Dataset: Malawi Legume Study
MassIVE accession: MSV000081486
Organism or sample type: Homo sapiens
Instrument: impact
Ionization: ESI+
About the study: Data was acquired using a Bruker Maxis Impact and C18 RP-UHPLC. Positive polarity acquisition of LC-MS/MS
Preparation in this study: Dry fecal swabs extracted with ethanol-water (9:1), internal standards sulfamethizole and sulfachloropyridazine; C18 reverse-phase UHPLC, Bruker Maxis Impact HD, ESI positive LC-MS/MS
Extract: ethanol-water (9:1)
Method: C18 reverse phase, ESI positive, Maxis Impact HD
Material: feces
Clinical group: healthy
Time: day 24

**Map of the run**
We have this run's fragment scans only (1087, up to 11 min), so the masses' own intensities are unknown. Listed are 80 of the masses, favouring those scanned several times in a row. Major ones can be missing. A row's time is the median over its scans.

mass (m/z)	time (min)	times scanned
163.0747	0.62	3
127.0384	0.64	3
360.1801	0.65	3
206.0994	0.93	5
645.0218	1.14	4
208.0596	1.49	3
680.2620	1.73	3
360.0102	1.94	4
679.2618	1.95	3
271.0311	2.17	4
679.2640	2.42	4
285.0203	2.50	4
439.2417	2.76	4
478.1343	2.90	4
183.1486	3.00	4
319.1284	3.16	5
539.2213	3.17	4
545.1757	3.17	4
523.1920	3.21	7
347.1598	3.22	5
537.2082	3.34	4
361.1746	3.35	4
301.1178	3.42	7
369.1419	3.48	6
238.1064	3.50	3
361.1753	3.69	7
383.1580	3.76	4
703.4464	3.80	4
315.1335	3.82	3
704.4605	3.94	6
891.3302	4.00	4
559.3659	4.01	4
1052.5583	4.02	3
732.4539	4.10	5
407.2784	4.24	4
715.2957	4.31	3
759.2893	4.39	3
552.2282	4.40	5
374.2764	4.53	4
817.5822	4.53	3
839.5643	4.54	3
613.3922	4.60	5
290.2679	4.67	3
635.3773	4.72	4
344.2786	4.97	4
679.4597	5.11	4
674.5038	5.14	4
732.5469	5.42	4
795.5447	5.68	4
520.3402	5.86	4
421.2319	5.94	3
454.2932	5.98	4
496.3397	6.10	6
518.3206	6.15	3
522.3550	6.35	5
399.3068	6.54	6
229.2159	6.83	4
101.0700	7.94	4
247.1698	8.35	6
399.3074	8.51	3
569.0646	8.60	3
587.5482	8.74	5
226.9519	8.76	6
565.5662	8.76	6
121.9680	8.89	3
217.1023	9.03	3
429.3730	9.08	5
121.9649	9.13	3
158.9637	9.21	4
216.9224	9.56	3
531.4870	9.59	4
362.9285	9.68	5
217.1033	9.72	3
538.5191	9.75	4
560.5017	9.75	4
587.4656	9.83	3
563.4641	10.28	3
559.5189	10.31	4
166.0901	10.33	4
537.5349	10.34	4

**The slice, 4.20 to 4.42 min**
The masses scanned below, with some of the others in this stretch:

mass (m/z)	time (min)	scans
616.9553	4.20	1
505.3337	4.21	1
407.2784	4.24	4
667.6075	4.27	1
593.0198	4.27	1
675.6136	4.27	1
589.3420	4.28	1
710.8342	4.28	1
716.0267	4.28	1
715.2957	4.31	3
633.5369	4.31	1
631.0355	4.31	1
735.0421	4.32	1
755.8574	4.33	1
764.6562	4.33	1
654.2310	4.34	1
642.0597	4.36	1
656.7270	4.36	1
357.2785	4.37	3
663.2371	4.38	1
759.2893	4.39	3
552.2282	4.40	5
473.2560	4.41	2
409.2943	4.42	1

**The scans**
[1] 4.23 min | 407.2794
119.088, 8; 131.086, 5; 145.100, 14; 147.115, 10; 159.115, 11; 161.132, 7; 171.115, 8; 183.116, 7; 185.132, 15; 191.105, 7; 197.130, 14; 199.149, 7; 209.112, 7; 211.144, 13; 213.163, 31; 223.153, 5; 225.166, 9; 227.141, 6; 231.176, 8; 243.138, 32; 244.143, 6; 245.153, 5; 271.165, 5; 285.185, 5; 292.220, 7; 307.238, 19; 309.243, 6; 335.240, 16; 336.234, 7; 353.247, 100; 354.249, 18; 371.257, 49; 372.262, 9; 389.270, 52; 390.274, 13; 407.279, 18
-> Ion formula C24H39O5+; adduct and structure open. Likely class: Steroids and steroid derivatives. This scan alone may not settle the call.
Fragment ions:
- 407.279 C24H39O5+ precursor
- 389.270 C24H37O4+
- 371.257 C24H35O3+
- 353.247 C24H33O2+
- 245.153 C16H21O2+
- 231.176 C16H23O+
- 223.153 C10H23O5+
- 213.163 C16H21+
- 199.149 C15H19+
- 185.132 C14H17+
- 183.116 C14H15+
- 161.132 C12H17+
- 131.086 C10H11+
Possible structures for C24H38O5 [M+H]+ (probability):
- 3-alpha-7-beta-12-keto, CC(CCC(=O)O)C1CCC2C3C(O)CC4CC(O)CCC4(C)C3CC(=O)C12C, p=0.06
- 7-Ketodeoxycholic acid, CC(CCC(=O)O)C1CCC2C3C(=O)CC4CC(O)CCC4(C)C3CC(O)C12C, p=0.03
- 3alpha,12beta-Dihydroxy-11-oxo-5beta-cholan-24-oic Acid, CC(CCC(=O)O)C1CCC2C3CCC4CC(O)CCC4(C)C3C(=O)C(O)C12C, p=0.03
- other, p=0.88

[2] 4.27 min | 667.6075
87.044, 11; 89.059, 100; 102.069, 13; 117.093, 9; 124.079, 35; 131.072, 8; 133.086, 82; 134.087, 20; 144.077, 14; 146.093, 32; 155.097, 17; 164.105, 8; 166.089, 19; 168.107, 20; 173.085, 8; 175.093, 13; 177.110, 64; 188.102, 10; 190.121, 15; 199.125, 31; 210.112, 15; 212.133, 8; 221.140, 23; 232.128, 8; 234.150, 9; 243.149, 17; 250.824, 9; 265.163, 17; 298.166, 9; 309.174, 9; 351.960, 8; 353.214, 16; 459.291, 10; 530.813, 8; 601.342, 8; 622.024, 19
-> Fragments with one fitting formula: 89.059 C4H9O2+, 87.044 C4H7O2+.

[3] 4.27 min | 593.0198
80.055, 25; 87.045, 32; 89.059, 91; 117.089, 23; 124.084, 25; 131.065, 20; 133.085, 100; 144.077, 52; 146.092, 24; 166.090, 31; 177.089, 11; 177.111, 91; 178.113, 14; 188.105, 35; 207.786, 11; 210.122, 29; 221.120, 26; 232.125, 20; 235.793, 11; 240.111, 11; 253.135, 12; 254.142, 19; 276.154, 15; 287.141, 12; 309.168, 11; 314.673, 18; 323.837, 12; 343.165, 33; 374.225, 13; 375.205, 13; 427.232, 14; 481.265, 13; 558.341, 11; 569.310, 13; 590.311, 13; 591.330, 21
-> Fragments with one fitting formula: 89.059 C4H9O2+, 87.045 C4H7O2+.

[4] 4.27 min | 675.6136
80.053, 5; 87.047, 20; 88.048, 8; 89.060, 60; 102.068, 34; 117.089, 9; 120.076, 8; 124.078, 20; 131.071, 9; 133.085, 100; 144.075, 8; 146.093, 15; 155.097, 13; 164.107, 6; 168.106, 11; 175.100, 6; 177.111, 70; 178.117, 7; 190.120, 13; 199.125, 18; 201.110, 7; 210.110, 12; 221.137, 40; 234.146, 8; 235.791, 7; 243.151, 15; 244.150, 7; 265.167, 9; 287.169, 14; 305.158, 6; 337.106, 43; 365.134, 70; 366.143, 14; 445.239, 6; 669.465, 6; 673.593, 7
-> Best ion formula, uncertain: C40H83O7+. Likely class: Organooxygen compounds.
Fragment ions:
- 265.167 C12H25O6+
- 131.071 C6H11O3+

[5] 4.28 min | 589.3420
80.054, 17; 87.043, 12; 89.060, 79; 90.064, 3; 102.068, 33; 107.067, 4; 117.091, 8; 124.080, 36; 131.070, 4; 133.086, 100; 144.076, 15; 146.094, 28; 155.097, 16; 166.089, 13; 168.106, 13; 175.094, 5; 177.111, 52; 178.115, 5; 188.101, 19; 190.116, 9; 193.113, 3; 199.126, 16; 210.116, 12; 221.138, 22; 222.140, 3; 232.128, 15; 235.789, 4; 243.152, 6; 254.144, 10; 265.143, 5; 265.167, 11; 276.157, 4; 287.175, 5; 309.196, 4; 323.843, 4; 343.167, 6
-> Fragments with one fitting formula: 144.076 C5H10N3O2+, 89.060 C4H9O2+, 87.043 C4H7O2+.

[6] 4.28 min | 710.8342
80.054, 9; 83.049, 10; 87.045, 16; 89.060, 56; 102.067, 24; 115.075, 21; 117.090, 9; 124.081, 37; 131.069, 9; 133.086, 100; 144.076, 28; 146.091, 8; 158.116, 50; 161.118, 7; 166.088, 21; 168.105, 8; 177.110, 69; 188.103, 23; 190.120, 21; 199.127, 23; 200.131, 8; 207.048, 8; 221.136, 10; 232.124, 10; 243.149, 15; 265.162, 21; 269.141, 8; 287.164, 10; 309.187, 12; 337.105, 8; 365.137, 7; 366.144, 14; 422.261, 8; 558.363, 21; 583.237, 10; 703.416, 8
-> Fragments with one fitting formula: 146.091 C5H12N3O2+, 144.076 C5H10N3O2+, 89.060 C4H9O2+, 87.045 C4H7O2+.

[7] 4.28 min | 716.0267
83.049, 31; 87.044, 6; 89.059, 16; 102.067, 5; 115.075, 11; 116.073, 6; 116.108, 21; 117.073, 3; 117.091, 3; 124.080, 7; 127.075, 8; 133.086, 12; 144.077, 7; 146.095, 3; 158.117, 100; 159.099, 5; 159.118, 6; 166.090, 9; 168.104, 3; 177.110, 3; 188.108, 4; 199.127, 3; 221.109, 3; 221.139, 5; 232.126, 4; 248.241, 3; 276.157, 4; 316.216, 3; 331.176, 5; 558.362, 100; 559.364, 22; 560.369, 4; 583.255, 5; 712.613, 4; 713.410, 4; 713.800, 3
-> Fragments with one fitting formula: 116.108 C6H14NO+, 89.059 C4H9O2+, 87.044 C4H7O2+.

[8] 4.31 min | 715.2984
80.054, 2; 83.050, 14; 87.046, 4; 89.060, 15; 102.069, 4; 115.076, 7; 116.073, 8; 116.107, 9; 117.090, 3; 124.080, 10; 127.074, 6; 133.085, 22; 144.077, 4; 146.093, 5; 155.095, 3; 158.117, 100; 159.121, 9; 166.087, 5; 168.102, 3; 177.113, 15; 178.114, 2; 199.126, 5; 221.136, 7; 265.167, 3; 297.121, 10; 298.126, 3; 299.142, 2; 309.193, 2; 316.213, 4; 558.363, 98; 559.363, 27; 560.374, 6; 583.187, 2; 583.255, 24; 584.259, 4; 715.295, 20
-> C38H43N4O10+; most likely C38H42N4O10 as [M+H]+. No structure assigned. Likely class: Tetrapyrroles and derivatives. This scan alone may not settle the call.
Fragment ions:
- 715.295 C38H43N4O10+ precursor
- 166.087 C9H12NO2+
- 158.117 C8H16NO2+
- 146.093 C5H12N3O2+
- 116.107 C6H14NO+
- 115.076 C6H11O2+
- 83.050 C5H7O+

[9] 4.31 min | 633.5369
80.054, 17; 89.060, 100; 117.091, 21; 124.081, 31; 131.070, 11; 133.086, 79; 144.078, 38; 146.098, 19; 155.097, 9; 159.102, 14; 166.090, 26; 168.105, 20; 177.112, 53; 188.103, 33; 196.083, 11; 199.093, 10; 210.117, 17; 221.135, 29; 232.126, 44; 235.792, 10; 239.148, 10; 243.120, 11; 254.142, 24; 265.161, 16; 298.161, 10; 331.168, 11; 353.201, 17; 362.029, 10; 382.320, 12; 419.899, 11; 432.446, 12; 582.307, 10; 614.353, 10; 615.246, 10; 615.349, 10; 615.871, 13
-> Fragments with one fitting formula: 146.098 C10H12N+, 89.060 C4H9O2+.

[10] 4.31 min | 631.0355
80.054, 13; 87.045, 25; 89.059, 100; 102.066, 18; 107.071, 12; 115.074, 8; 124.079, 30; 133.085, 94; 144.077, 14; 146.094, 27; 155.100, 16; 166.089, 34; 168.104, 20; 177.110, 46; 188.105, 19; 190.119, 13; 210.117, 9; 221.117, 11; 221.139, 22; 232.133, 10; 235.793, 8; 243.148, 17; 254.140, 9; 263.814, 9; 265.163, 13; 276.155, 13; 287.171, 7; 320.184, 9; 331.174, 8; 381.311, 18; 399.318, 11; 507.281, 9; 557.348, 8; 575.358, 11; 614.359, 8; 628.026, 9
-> Fragments with one fitting formula: 89.059 C4H9O2+, 87.045 C4H7O2+.

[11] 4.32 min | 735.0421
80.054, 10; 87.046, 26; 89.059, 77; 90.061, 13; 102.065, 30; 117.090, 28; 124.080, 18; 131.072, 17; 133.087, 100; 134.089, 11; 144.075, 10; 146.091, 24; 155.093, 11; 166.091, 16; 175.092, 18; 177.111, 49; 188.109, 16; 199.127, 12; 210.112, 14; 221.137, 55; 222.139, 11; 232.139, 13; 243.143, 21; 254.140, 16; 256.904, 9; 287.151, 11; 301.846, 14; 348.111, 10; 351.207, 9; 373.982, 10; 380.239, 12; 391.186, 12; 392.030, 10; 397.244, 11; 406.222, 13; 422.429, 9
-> Fragments with one fitting formula: 146.091 C5H12N3O2+, 102.065 C3H8N3O+, 89.059 C4H9O2+.

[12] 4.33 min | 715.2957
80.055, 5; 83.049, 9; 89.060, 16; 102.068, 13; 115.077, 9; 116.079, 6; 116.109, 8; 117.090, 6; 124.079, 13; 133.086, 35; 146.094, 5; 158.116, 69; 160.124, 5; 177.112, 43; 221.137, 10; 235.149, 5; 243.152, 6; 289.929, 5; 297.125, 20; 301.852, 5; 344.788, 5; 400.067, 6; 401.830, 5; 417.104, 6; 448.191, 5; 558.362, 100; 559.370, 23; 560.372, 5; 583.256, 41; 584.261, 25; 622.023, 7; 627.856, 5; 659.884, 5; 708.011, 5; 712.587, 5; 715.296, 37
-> C38H43N4O10+; most likely C38H42N4O10 as [M+H]+. No structure assigned. Likely class: Tetrapyrroles and derivatives. This scan alone may not settle the call.
Fragment ions:
- 715.296 C38H43N4O10+ precursor
- 583.256 C33H35N4O6+
- 417.104 C18H17N4O8+
- 400.067 C19H14NO9+
- 297.125 C17H17N2O3+
- 235.149 C18H19+
- 117.090 C6H13O2+
- 83.049 C5H7O+

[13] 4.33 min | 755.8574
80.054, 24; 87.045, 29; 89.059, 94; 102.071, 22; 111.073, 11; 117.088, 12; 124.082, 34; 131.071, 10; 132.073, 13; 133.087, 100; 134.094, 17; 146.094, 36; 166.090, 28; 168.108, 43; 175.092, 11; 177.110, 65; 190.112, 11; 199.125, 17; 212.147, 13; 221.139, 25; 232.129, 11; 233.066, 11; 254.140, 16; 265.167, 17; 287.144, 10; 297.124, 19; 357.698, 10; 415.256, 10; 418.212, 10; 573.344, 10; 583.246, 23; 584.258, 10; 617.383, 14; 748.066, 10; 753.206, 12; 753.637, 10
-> Fragments with one fitting formula: 89.059 C4H9O2+, 87.045 C4H7O2+.

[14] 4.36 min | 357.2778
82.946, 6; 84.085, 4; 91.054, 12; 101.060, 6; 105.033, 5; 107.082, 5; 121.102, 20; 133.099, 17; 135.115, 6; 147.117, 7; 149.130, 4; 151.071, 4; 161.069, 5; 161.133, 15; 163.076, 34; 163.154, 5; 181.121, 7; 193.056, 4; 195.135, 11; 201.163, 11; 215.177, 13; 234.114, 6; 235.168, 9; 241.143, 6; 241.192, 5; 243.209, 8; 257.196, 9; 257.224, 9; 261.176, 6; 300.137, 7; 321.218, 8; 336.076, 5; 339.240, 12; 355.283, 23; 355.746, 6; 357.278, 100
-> Best ion formula, uncertain: C24H37O2+. This scan alone may not settle the call.

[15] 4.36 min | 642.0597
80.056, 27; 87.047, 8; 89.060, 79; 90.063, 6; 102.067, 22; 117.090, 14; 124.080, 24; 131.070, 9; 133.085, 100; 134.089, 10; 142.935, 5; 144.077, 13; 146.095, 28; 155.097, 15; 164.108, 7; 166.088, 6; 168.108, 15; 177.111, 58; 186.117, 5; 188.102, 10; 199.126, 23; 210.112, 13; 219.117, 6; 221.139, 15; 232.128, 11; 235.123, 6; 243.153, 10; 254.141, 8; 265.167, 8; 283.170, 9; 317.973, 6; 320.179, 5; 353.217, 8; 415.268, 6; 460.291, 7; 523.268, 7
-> Fragments with one fitting formula: 166.088 C9H12NO2+, 164.108 C10H14NO+, 89.060 C4H9O2+.

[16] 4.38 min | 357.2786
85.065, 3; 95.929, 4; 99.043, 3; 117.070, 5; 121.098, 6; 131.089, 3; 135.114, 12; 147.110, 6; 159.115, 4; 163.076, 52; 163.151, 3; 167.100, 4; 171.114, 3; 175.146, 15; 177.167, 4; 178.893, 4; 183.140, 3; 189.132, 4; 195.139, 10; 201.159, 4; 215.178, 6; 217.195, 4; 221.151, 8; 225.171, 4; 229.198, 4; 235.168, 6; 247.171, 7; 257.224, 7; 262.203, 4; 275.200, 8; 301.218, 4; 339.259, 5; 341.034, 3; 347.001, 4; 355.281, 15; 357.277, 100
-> Best ion formula, uncertain: C24H37O2+. May be an in-source fragment.
Fragment ions:
- 357.277 C24H37O2+ precursor
- 301.218 C20H29O2+
- 275.200 C18H27O2+
- 235.168 C15H23O2+
- 217.195 C16H25+
- 215.178 C16H23+
- 195.139 C12H19O2+
- 163.076 C10H11O2+
- 117.070 C9H9+
- 99.043 C5H7O2+
- 85.065 C5H9O+

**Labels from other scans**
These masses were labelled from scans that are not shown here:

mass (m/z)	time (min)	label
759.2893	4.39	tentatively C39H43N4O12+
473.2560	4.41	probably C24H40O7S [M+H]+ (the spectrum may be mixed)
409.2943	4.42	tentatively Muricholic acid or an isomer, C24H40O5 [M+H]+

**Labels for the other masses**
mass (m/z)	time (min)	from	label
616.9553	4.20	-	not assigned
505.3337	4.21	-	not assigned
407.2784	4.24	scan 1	probably C24H39O5+
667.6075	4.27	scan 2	not assigned
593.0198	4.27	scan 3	not assigned
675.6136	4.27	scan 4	tentatively C40H83O7+
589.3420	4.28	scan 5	not assigned
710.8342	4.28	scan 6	not assigned
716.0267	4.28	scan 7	not assigned
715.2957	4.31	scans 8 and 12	probably C38H42N4O10 [M+H]+
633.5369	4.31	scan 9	not assigned
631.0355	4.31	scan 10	not assigned
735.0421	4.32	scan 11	not assigned
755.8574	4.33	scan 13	not assigned
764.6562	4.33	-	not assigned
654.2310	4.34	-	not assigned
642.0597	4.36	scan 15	not assigned
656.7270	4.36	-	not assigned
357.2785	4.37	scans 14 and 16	tentatively C24H37O2+
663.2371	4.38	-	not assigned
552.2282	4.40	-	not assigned